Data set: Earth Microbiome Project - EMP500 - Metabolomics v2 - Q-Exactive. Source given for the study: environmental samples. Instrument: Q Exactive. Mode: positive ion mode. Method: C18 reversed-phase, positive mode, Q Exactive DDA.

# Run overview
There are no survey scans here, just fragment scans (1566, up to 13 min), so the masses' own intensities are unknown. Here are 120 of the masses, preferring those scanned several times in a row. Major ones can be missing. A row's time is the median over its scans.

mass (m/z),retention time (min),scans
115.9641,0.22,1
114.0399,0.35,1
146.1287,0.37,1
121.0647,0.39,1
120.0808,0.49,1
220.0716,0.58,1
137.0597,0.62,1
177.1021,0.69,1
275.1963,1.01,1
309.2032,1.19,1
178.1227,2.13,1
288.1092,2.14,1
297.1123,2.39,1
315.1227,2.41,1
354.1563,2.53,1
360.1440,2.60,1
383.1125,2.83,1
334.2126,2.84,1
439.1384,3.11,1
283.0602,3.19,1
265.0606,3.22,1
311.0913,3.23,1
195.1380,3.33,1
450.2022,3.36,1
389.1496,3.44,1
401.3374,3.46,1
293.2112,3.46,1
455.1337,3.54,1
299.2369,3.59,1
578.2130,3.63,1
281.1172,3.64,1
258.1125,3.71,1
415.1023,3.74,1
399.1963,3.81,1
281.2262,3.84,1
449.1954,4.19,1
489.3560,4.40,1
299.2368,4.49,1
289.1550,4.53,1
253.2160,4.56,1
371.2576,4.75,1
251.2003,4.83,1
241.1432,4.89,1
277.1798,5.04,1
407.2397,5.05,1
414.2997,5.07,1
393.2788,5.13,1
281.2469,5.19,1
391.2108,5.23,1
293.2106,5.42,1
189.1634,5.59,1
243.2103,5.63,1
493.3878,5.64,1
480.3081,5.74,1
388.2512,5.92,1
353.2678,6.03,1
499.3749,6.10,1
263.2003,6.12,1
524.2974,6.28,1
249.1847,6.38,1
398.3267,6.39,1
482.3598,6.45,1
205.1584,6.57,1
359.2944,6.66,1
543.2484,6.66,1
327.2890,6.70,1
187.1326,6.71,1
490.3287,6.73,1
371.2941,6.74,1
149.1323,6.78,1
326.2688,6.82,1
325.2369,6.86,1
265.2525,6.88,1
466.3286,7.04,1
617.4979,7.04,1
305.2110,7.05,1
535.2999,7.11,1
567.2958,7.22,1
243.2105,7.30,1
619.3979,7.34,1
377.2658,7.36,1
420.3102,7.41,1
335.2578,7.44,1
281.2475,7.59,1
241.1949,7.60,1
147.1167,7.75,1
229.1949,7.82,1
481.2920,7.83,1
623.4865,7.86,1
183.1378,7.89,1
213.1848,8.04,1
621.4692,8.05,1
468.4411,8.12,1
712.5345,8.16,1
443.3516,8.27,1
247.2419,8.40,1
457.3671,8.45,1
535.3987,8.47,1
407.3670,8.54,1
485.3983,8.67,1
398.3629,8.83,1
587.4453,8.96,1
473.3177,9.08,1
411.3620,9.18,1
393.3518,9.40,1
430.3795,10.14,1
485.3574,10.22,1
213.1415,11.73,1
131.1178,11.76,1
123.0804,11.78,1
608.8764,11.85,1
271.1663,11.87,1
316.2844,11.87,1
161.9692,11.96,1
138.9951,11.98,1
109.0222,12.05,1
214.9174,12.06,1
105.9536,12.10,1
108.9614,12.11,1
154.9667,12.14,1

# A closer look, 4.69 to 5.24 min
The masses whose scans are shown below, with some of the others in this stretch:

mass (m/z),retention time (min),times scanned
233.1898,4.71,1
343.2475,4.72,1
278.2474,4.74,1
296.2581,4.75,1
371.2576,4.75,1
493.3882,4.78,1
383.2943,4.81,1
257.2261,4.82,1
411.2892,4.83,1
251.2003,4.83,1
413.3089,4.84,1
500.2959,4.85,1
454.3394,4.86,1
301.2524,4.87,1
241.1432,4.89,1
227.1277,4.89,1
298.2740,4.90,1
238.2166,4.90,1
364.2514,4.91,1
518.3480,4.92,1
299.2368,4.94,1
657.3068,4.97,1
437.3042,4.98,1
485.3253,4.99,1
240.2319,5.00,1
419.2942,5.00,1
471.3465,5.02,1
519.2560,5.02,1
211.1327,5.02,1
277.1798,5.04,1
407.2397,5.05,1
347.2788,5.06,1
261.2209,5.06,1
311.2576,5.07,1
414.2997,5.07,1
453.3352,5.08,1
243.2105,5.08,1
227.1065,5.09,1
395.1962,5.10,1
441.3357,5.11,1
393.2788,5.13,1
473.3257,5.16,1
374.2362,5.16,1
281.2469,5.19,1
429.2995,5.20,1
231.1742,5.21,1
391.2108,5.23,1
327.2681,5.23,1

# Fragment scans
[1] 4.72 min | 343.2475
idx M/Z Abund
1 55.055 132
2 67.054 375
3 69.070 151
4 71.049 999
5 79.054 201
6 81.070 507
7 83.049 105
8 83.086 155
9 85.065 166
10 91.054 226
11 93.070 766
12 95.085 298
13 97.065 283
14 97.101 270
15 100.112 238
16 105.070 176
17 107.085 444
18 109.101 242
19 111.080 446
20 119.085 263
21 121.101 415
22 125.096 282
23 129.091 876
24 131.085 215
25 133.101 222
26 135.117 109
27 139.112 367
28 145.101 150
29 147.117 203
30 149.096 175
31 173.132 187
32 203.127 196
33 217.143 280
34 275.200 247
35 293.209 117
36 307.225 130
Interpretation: Ion formula C19H35O5+; adduct and structure open. (p = 1.00).
Assigned peaks:
- 275.200 C18H27O2+
- 217.143 C11H21O4+
- 203.127 C10H19O4+
- 173.132 C13H17+
- 149.096 C10H13O+
- 145.101 C11H13+
- 139.112 C9H15O+
- 131.085 C10H11+
- 129.091 C7H13O2+
- 125.096 C8H13O+
- 119.085 C9H11+
- 111.080 C7H11O+
- 109.101 C8H13+
- 107.085 C8H11+
- 105.070 C8H9+
- 97.101 C7H13+
- 97.065 C6H9O+
- 95.085 C7H11+
- 93.070 C7H9+
- 91.054 C7H7+
- 85.065 C5H9O+
- 83.086 C6H11+
- 83.049 C5H7O+
- 81.070 C6H9+
- 79.054 C6H7+
- 71.049 C4H7O+
- 69.070 C5H9+
- 67.054 C5H7+
- 55.055 C4H7+

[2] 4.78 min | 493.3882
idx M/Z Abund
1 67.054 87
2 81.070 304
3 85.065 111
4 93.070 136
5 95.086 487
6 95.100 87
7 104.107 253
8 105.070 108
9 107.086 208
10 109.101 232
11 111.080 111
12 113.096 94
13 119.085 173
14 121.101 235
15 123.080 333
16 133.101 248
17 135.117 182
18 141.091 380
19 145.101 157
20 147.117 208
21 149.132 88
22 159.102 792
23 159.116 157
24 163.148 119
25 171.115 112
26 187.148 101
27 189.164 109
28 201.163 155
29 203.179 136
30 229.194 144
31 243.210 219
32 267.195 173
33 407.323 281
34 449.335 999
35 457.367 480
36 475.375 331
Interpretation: Ion C30H53O5+, likely [M+H]+ of C30H52O5; structure open. (p = 0.93). Class: Prenol lipids.
Assigned peaks:
- 457.367 C30H49O3+
- 267.195 C16H27O3+
- 243.210 C18H27+
- 229.194 C17H25+
- 203.179 C15H23+
- 201.163 C15H21+
- 189.164 C14H21+
- 187.148 C14H19+
- 163.148 C12H19+
- 159.116 C12H15+
- 159.102 C8H15O3+
- 145.101 C11H13+
- 141.091 C8H13O2+
- 123.080 C8H11O+
- 119.085 C9H11+
- 113.096 C7H13O+
- 111.080 C7H11O+
- 109.101 C8H13+
- 107.086 C8H11+
- 105.070 C8H9+
- 95.086 C7H11+
- 93.070 C7H9+
- 85.065 C5H9O+
- 81.070 C6H9+
- 67.054 C5H7+
Ranked candidates for C30H52O5 [M+H]+:
- CC1(C2CCC3(C)C2C(O)CC2C4(C)CCC(O)C(C)(C)C4CCC23C)CCC(O)(C(C)(C)O)O1 (in silico) 0.09
- CC(O)(CO)C1CCC(C)(C2CCC3(C)C2C(O)CC2C4(C)CCC(O)C(C)(C)C4CCC23C)O1 (in silico) 0.05
- other 0.86

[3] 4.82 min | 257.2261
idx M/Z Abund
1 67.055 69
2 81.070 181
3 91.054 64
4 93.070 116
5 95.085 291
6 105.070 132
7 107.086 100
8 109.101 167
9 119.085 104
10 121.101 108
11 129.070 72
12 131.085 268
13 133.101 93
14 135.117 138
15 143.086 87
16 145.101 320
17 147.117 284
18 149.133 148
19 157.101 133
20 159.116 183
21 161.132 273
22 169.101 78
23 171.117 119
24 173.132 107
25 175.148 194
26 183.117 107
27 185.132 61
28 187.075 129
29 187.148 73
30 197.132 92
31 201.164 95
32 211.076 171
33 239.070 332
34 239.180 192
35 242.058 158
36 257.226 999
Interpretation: Ion formula probably C19H29+. (p = 0.77).
Assigned peaks:
- 257.226 precursor
- 201.164 C15H21+
- 187.148 C14H19+
- 185.132 C14H17+
- 175.148 C13H19+
- 173.132 C13H17+
- 171.117 C13H15+
- 161.132 C12H17+
- 159.116 C12H15+
- 157.101 C12H13+
- 145.101 C11H13+
- 143.086 C11H11+
- 131.085 C10H11+
- 129.070 C10H9+
- 119.085 C9H11+
- 109.101 C8H13+
- 107.086 C8H11+
- 105.070 C8H9+
- 95.085 C7H11+
- 93.070 C7H9+
- 91.054 C7H7+
- 81.070 C6H9+
- 67.055 C5H7+
Ranked candidates for C19H28 [M+H]+:
- CC12CCCC1C1=CC=C3CCCCC3(C)C1CC2 0.09
- CC12CCCC=C1CCC1C2=CCC2(C)CCCC12 0.09
- CC12CCCCC1=CCC1C2=CCC2(C)CCCC12 0.09
- C=C1CCCC2(C)C1CC=C1C=C(C(C)C)CCC12 0.06
- other 0.67

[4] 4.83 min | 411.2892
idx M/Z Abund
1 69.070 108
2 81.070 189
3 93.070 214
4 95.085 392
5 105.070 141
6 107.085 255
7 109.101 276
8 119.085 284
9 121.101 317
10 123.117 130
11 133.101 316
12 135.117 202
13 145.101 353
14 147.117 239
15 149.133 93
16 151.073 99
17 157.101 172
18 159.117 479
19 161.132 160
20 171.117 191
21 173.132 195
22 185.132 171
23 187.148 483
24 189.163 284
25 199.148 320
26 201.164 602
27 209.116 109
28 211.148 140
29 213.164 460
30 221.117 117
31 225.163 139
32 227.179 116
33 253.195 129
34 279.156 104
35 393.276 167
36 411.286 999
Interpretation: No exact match. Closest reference: 3-Oxolanosta-8,24-diene-21,26-dioic acid, CC(=CCCC(C(=O)O)C1CCC2(C)C3=C(CCC12C)C1(C)CCC(=O)C(C)(C)C1CC3)C(=O)O ([M+H-H2O]+ 467.3156), shifted by -56.0262 (-C3H4O). That gives C27H39O3+. The scaffold is a hypothesis.
Assigned peaks:
- 411.286 precursor
- 227.179 C17H23+
- 213.164 C16H21+
- 201.164 C15H21+
- 189.163 C14H21+
- 187.148 C14H19+
- 185.132 C14H17+
- 173.132 C13H17+
- 171.117 C13H15+
- 161.132 C12H17+
- 159.117 C12H15+
- 157.101 C12H13+
- 145.101 C11H13+
- 119.085 C9H11+
- 109.101 C8H13+
- 107.085 C8H11+
- 105.070 C8H9+
- 95.085 C7H11+
- 93.070 C7H9+
- 81.070 C6H9+

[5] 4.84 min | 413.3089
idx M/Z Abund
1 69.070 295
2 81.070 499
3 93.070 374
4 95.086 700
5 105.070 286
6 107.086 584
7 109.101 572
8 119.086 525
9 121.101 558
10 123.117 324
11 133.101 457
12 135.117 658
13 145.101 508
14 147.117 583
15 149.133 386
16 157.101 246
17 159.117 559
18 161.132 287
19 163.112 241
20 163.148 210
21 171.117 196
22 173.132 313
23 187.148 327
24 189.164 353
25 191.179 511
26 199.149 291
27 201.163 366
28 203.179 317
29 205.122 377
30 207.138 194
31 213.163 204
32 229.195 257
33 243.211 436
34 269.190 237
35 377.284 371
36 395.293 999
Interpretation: Low-mass fragments fit 173.132 C13H17+, 171.117 C13H15+, 163.148 C12H19+, 163.112 C11H15O+, 161.132 C12H17+, 159.117 C12H15+, 157.101 C12H13+, 145.101 C11H13+, 119.086 C9H11+, 109.101 C8H13+, 107.086 C8H11+, 105.070 C8H9+, 95.086 C7H11+, 93.070 C7H9+, 81.070 C6H9+, 69.070 C5H9+. No formula scored well. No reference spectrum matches.

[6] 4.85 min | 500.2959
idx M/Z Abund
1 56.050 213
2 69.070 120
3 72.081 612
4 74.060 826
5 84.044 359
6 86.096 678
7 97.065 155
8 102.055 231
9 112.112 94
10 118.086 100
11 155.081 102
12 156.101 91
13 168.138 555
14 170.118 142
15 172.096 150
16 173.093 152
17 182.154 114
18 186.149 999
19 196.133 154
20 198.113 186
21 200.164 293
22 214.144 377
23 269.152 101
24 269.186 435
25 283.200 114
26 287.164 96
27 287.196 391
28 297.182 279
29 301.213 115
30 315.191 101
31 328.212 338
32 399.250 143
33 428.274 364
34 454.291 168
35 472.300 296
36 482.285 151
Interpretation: Ion C24H42N3O8+, likely [M+H]+ of C24H41N3O8; structure open. (p = 0.99). Class: Peptidomimetics.
Assigned peaks:
- 482.285 C24H40N3O7+
- 472.300 C23H42N3O7+
- 454.291 C23H40N3O6+
- 428.274 C21H38N3O6+
- 399.250 C20H35N2O6+
- 328.212 C17H30NO5+
- 315.191 C15H27N2O5+
- 301.213 C15H29N2O4+
- 297.182 C15H25N2O4+
- 287.196 C14H27N2O4+
- 269.186 C14H25N2O3+
- 269.152 C16H19N3O+•
- 214.144 C11H20NO3+
- 200.164 C11H22NO2+
- 198.113 C10H16NO3+
- 196.133 C11H18NO2+
- 186.149 C10H20NO2+
- 182.154 C11H20NO+
- 173.093 C7H13N2O3+
- 172.096 C8H14NO3+
- 170.118 C9H16NO2+
- 168.138 C10H18NO+
- 156.101 C8H14NO2+
- 155.081 C7H11N2O2+
- 118.086 C5H12NO2+
- 112.112 C7H14N+
- 102.055 C4H8NO2+
- 97.065 C6H9O+
- 86.096 C5H12N+
- 84.044 C4H6NO+
- 74.060 C3H8NO+
- 72.081 C4H10N+
- 69.070 C5H9+
- 56.050 C3H6N+
Ranked candidates for C24H41N3O8 [M+H]+:
- CC(C)CC1OC(=O)C(C(C)C)NC(=O)C(CC(C)C)OC(=O)C(C(C)O)NC(=O)C(C)NC1=O (in silico) 0.14
- CC(C)CC1OC(=O)C(CC(C)C)OC(=O)C(C(C)C)NC(=O)C(C(C)O)NC(=O)C(C)NC1=O (in silico) 0.04
- other 0.82

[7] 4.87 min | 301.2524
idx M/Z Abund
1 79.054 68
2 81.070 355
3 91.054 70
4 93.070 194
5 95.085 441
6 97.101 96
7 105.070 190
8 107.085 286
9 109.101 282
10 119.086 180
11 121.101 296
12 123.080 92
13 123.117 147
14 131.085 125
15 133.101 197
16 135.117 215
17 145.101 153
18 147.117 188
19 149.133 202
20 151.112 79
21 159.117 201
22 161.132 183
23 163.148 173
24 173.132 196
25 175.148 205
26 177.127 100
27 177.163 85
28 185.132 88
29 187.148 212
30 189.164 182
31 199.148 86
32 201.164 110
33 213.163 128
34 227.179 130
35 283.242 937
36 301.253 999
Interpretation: Level 3: related to the [M+H-H2O]+ ion of 7alpha-Hydroxycholesterol, CC(C)CCCC(C)C1CCC2C3C(O)C=C4CC(O)CCC4(C)C3CCC12C, with -C6H12 (-84.0939 Da). That gives C21H33O+. The formula is firmer than the structure.
Assigned peaks:
- 301.253 precursor
- 283.242 C21H31+
- 227.179 C17H23+
- 213.163 C16H21+
- 201.164 C15H21+
- 199.148 C15H19+
- 187.148 C14H19+
- 185.132 C14H17+
- 177.127 C12H17O+
- 175.148 C13H19+
- 173.132 C13H17+
- 163.148 C12H19+
- 161.132 C12H17+
- 159.117 C12H15+
- 145.101 C11H13+
- 131.085 C10H11+
- 119.086 C9H11+
- 109.101 C8H13+
- 107.085 C8H11+
- 105.070 C8H9+
- 97.101 C7H13+
- 95.085 C7H11+
- 93.070 C7H9+
- 91.054 C7H7+
- 81.070 C6H9+
- 79.054 C6H7+

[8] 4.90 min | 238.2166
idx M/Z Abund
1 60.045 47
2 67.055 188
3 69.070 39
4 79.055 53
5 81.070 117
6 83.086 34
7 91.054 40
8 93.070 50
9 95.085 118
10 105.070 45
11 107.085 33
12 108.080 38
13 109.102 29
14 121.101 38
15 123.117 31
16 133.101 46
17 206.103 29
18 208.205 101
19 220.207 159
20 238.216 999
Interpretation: Ion formula C15H28NO+; adduct and structure open. (p = 0.95).
Assigned peaks:
- 238.216 precursor
- 208.205 C14H26N+
- 109.102 C8H13+
- 108.080 C7H10N+
- 107.085 C8H11+
- 105.070 C8H9+
- 95.085 C7H11+
- 93.070 C7H9+
- 91.054 C7H7+
- 83.086 C6H11+
- 81.070 C6H9+
- 79.055 C6H7+
- 69.070 C5H9+
- 67.055 C5H7+
- 60.045 C2H6NO+

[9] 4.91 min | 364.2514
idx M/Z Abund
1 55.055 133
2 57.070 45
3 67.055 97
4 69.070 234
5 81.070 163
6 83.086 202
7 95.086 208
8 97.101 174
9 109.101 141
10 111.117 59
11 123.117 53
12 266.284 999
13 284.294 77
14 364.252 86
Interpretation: Ion formula C18H38NO4S+; adduct and structure open. (p = 0.94). Class: Organic sulfuric acids and derivatives.
Assigned peaks:
- 364.252 precursor
- 284.294 C18H38NO+
- 266.284 C18H36N+
- 111.117 C8H15+
- 109.101 C8H13+
- 97.101 C7H13+
- 95.086 C7H11+
- 83.086 C6H11+
- 81.070 C6H9+
- 69.070 C5H9+
- 67.055 C5H7+
- 57.070 C4H9+
- 55.055 C4H7+

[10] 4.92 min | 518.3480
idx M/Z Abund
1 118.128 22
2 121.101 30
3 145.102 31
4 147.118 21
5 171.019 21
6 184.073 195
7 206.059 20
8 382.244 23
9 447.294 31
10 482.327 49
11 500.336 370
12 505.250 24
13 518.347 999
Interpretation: Precursor loses 2 H2O to 482.327. Low-mass fragments fit 145.102 C11H13+. No formula scored well. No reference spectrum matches.

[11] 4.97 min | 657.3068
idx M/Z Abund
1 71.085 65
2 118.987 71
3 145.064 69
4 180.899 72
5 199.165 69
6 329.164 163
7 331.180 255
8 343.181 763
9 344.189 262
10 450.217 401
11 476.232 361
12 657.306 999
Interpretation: Low-mass fragments fit 71.085 C5H11+. Formula candidates: C27H49N2O16+, score 0.33. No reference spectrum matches.

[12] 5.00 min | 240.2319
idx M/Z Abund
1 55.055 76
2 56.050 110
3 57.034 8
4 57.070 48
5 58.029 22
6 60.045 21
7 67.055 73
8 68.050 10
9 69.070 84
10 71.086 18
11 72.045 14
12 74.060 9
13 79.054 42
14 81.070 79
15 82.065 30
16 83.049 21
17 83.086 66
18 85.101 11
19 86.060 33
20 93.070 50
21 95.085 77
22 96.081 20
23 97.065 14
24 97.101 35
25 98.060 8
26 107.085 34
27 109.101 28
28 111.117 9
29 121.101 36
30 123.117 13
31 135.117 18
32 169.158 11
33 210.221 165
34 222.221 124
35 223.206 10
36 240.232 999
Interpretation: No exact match. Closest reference: SPB 18:1;O2 ([M+H-H2O]+ 282.2791), shifted by -42.0470 (-C3H6). That gives C15H30NO+. The scaffold is a hypothesis.
Assigned peaks:
- 240.232 precursor
- 222.221 C15H28N+
- 210.221 C14H28N+
- 109.101 C8H13+
- 107.085 C8H11+
- 97.101 C7H13+
- 96.081 C6H10N+
- 95.085 C7H11+
- 93.070 C7H9+
- 86.060 C4H8NO+
- 85.101 C6H13+
- 83.086 C6H11+
- 83.049 C5H7O+
- 82.065 C5H8N+
- 81.070 C6H9+
- 79.054 C6H7+
- 72.045 C3H6NO+
- 71.086 C5H11+
- 69.070 C5H9+
- 68.050 C4H6N+
- 67.055 C5H7+
- 60.045 C2H6NO+
- 58.029 C2H4NO+
- 57.070 C4H9+
- 56.050 C3H6N+
- 55.055 C4H7+

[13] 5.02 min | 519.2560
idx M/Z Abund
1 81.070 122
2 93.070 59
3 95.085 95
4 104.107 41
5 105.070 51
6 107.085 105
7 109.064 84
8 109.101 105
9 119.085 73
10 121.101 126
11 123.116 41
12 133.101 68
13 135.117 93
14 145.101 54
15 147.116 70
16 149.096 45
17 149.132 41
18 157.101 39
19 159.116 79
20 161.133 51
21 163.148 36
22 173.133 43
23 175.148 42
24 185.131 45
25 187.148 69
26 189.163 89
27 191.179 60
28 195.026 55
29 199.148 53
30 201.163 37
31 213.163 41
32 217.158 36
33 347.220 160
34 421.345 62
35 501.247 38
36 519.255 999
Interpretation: Ion formula probably C26H40NaO9+. (p = 0.79).
Assigned peaks:
- 519.255 precursor
- 501.247 C26H38NaO8+
- 347.220 C19H32NaO4+
- 217.158 C15H21O+
- 213.163 C16H21+
- 201.163 C15H21+
- 199.148 C15H19+
- 195.026 C7H8NaO5+
- 191.179 C14H23+
- 189.163 C14H21+
- 187.148 C14H19+
- 185.131 C14H17+
- 175.148 C13H19+
- 173.133 C13H17+
- 163.148 C12H19+
- 161.133 C12H17+
- 159.116 C12H15+
- 157.101 C12H13+
- 149.096 C10H13O+
- 145.101 C11H13+
- 119.085 C9H11+
- 109.101 C8H13+
- 109.064 C7H9O+
- 107.085 C8H11+
- 105.070 C8H9+
- 95.085 C7H11+
- 93.070 C7H9+
- 81.070 C6H9+

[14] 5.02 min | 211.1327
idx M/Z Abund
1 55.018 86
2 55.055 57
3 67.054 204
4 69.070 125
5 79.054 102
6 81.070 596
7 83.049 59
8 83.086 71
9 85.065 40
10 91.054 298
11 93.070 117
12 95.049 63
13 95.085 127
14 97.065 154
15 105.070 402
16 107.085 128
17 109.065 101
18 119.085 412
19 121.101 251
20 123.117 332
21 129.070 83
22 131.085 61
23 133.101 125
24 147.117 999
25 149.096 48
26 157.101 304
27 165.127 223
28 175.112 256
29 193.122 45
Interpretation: A weak lead: FA 12:2;O2, C12H20O4, [M+H-H2O]+. (p = 0.51).
Assigned peaks:
- 193.122 C12H17O2+
- 175.112 C12H15O+
- 165.127 C11H17O+
- 157.101 C12H13+
- 149.096 C10H13O+
- 131.085 C10H11+
- 129.070 C10H9+
- 119.085 C9H11+
- 109.065 C7H9O+
- 107.085 C8H11+
- 105.070 C8H9+
- 97.065 C6H9O+
- 95.085 C7H11+
- 95.049 C6H7O+
- 93.070 C7H9+
- 91.054 C7H7+
- 85.065 C5H9O+
- 83.086 C6H11+
- 83.049 C5H7O+
- 81.070 C6H9+
- 79.054 C6H7+
- 69.070 C5H9+
- 67.054 C5H7+
- 55.055 C4H7+
- 55.018 C3H3O+

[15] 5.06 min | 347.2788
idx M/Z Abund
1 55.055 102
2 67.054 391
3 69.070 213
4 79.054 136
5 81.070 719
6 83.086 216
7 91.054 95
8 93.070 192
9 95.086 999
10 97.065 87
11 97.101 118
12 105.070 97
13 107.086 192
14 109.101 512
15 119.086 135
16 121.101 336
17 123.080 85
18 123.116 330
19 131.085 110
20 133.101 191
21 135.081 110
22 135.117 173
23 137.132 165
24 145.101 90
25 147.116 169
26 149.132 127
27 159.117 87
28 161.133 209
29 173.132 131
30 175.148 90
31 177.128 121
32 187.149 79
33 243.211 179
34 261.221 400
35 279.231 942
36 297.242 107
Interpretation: Ion formula C19H39O5+; adduct and structure open. (p = 1.00). Class: Fatty Acyls.
Assigned peaks:
- 297.242 C18H33O3+
- 279.231 C18H31O2+
- 261.221 C18H29O+
- 243.211 C18H27+
- 187.149 C14H19+
- 177.128 C12H17O+
- 175.148 C13H19+
- 173.132 C13H17+
- 161.133 C12H17+
- 159.117 C12H15+
- 145.101 C11H13+
- 137.132 C10H17+
- 135.081 C9H11O+
- 131.085 C10H11+
- 123.080 C8H11O+
- 119.086 C9H11+
- 109.101 C8H13+
- 107.086 C8H11+
- 105.070 C8H9+
- 97.101 C7H13+
- 97.065 C6H9O+
- 95.086 C7H11+
- 93.070 C7H9+
- 91.054 C7H7+
- 83.086 C6H11+
- 81.070 C6H9+
- 79.054 C6H7+
- 69.070 C5H9+
- 67.054 C5H7+
- 55.055 C4H7+

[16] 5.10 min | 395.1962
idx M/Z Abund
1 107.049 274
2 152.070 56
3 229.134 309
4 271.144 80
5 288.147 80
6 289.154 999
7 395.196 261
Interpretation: Ion C23H27N2O4+, likely [M+H]+ of C23H26N2O4; structure open. (p = 0.94).
Assigned peaks:
- 395.196 precursor
- 289.154 C16H21N2O3+
- 271.144 C16H19N2O2+
- 229.134 C14H17N2O+
- 152.070 C8H10NO2+
- 107.049 C7H7O+

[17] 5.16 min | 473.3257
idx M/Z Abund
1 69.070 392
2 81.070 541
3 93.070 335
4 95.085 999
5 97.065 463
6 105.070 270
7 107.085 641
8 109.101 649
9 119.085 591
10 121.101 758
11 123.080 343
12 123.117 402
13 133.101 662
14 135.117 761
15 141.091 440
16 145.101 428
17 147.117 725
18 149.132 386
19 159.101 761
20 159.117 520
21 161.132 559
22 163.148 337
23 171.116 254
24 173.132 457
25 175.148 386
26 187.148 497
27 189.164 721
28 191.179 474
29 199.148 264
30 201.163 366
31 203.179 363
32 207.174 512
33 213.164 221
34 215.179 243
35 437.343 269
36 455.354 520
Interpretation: Level 3: related to the [M+H-H2O]+ ion of Asiatic Acid, CC1CCC2(C(=O)O)CCC3(C)C(=CCC4C5(C)CC(O)C(O)C(C)(CO)C5CCC43C)C2C1C, with +O -CH2 (+1.9793 Da). That gives C29H45O5+. The scaffold is a hypothesis.
Assigned peaks:
- 215.179 C16H23+
- 213.164 C16H21+
- 203.179 C15H23+
- 201.163 C15H21+
- 199.148 C15H19+
- 191.179 C14H23+
- 189.164 C14H21+
- 187.148 C14H19+
- 175.148 C13H19+
- 173.132 C13H17+
- 171.116 C13H15+
- 163.148 C12H19+
- 161.132 C12H17+
- 159.117 C12H15+
- 145.101 C11H13+
- 123.080 C8H11O+
- 119.085 C9H11+
- 109.101 C8H13+
- 107.085 C8H11+
- 105.070 C8H9+
- 97.065 C6H9O+
- 95.085 C7H11+
- 93.070 C7H9+
- 81.070 C6H9+
- 69.070 C5H9+

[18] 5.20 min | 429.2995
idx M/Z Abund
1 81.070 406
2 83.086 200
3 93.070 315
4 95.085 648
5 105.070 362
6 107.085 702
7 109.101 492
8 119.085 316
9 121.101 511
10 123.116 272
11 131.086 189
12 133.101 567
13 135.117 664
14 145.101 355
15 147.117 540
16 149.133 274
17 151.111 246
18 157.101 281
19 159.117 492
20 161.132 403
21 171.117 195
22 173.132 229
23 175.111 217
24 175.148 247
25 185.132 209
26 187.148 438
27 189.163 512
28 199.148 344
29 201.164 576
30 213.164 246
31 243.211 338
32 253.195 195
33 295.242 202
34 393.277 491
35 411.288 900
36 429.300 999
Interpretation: Level 3: related to the [M+H-H2O]+ ion of Asiatic Acid, CC1CCC2(C(=O)O)CCC3(C)C(=CCC4C5(C)CC(O)C(O)C(C)(CO)C5CCC43C)C2C1C, with -C3H6 (-42.0470 Da). Ion formula C27H41O4+. The formula is firmer than the structure.
Assigned peaks:
- 429.300 precursor
- 411.288 C27H39O3+
- 213.164 C16H21+
- 201.164 C15H21+
- 199.148 C15H19+
- 189.163 C14H21+
- 187.148 C14H19+
- 175.148 C13H19+
- 173.132 C13H17+
- 171.117 C13H15+
- 161.132 C12H17+
- 159.117 C12H15+
- 157.101 C12H13+
- 145.101 C11H13+
- 131.086 C10H11+
- 119.085 C9H11+
- 109.101 C8H13+
- 107.085 C8H11+
- 105.070 C8H9+
- 95.085 C7H11+
- 93.070 C7H9+
- 81.070 C6H9+

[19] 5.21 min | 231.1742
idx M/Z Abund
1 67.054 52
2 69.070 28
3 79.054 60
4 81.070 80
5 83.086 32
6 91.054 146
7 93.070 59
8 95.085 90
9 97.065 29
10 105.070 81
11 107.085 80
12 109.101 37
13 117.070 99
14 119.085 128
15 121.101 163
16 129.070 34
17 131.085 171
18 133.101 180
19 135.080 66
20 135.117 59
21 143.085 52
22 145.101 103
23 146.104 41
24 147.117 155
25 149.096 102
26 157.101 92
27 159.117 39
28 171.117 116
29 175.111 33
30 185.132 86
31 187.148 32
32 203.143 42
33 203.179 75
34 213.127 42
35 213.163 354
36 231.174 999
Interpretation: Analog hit: FA 18:3 | [M+H-H2O]+ | delta -30.0470 | -C2H6. That gives C16H23O+. The link is tentative.
Assigned peaks:
- 231.174 precursor
- 213.163 C16H21+
- 203.179 C15H23+
- 187.148 C14H19+
- 185.132 C14H17+
- 171.117 C13H15+
- 159.117 C12H15+
- 157.101 C12H13+
- 149.096 C10H13O+
- 145.101 C11H13+
- 143.085 C11H11+
- 135.080 C9H11O+
- 131.085 C10H11+
- 129.070 C10H9+
- 119.085 C9H11+
- 117.070 C9H9+
- 109.101 C8H13+
- 107.085 C8H11+
- 105.070 C8H9+
- 97.065 C6H9O+
- 95.085 C7H11+
- 93.070 C7H9+
- 91.054 C7H7+
- 83.086 C6H11+
- 81.070 C6H9+
- 79.054 C6H7+
- 69.070 C5H9+
- 67.054 C5H7+

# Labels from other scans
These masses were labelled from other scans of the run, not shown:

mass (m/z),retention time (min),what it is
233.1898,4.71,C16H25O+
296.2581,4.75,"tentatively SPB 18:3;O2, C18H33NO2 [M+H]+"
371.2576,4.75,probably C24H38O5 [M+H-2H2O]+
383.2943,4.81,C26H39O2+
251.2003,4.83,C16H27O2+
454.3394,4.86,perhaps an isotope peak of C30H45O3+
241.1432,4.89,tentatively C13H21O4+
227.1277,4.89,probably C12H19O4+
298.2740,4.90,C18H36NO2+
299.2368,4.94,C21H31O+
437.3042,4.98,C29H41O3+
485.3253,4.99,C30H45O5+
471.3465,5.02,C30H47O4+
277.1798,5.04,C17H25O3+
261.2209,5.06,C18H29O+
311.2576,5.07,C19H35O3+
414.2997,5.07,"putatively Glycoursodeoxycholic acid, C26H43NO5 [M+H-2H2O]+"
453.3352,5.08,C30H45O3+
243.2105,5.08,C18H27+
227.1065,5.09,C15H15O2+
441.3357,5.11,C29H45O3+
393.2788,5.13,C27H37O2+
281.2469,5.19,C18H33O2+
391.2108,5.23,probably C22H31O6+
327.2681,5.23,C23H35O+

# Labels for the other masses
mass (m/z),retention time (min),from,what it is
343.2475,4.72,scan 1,C19H35O5+
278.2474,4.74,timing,probably [M+H-H2O]+ of the molecule that gives 296.2581 (tentatively SPB 18:3;O2)
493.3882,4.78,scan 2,probably C30H52O5 [M+H]+
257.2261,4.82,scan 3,tentatively C19H29+
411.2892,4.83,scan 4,C27H39O3+
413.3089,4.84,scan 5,unlabelled
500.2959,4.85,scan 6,probably C24H41N3O8 [M+H]+
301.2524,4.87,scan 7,C21H33O+
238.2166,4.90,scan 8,C15H28NO+
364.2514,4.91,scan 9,C18H38NO4S+
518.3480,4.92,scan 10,unlabelled
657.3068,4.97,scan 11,unlabelled
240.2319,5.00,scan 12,C15H30NO+
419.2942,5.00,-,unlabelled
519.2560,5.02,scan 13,tentatively C26H40NaO9+
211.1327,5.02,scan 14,"tentatively FA 12:2;O2, C12H20O4 [M+H-H2O]+"
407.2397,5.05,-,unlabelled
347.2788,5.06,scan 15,C19H39O5+
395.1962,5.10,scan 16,probably C23H26N2O4 [M+H]+
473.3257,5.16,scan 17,C29H45O5+
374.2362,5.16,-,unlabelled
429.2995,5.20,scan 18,C27H41O4+
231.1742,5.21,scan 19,C16H23O+

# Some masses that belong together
- At 4.75 min, 2 masses probably come from one molecule, tentatively SPB 18:3;O2 (C18H33NO2): 296.2581 [M+H]+ and 278.2474 [M+H-H2O]+.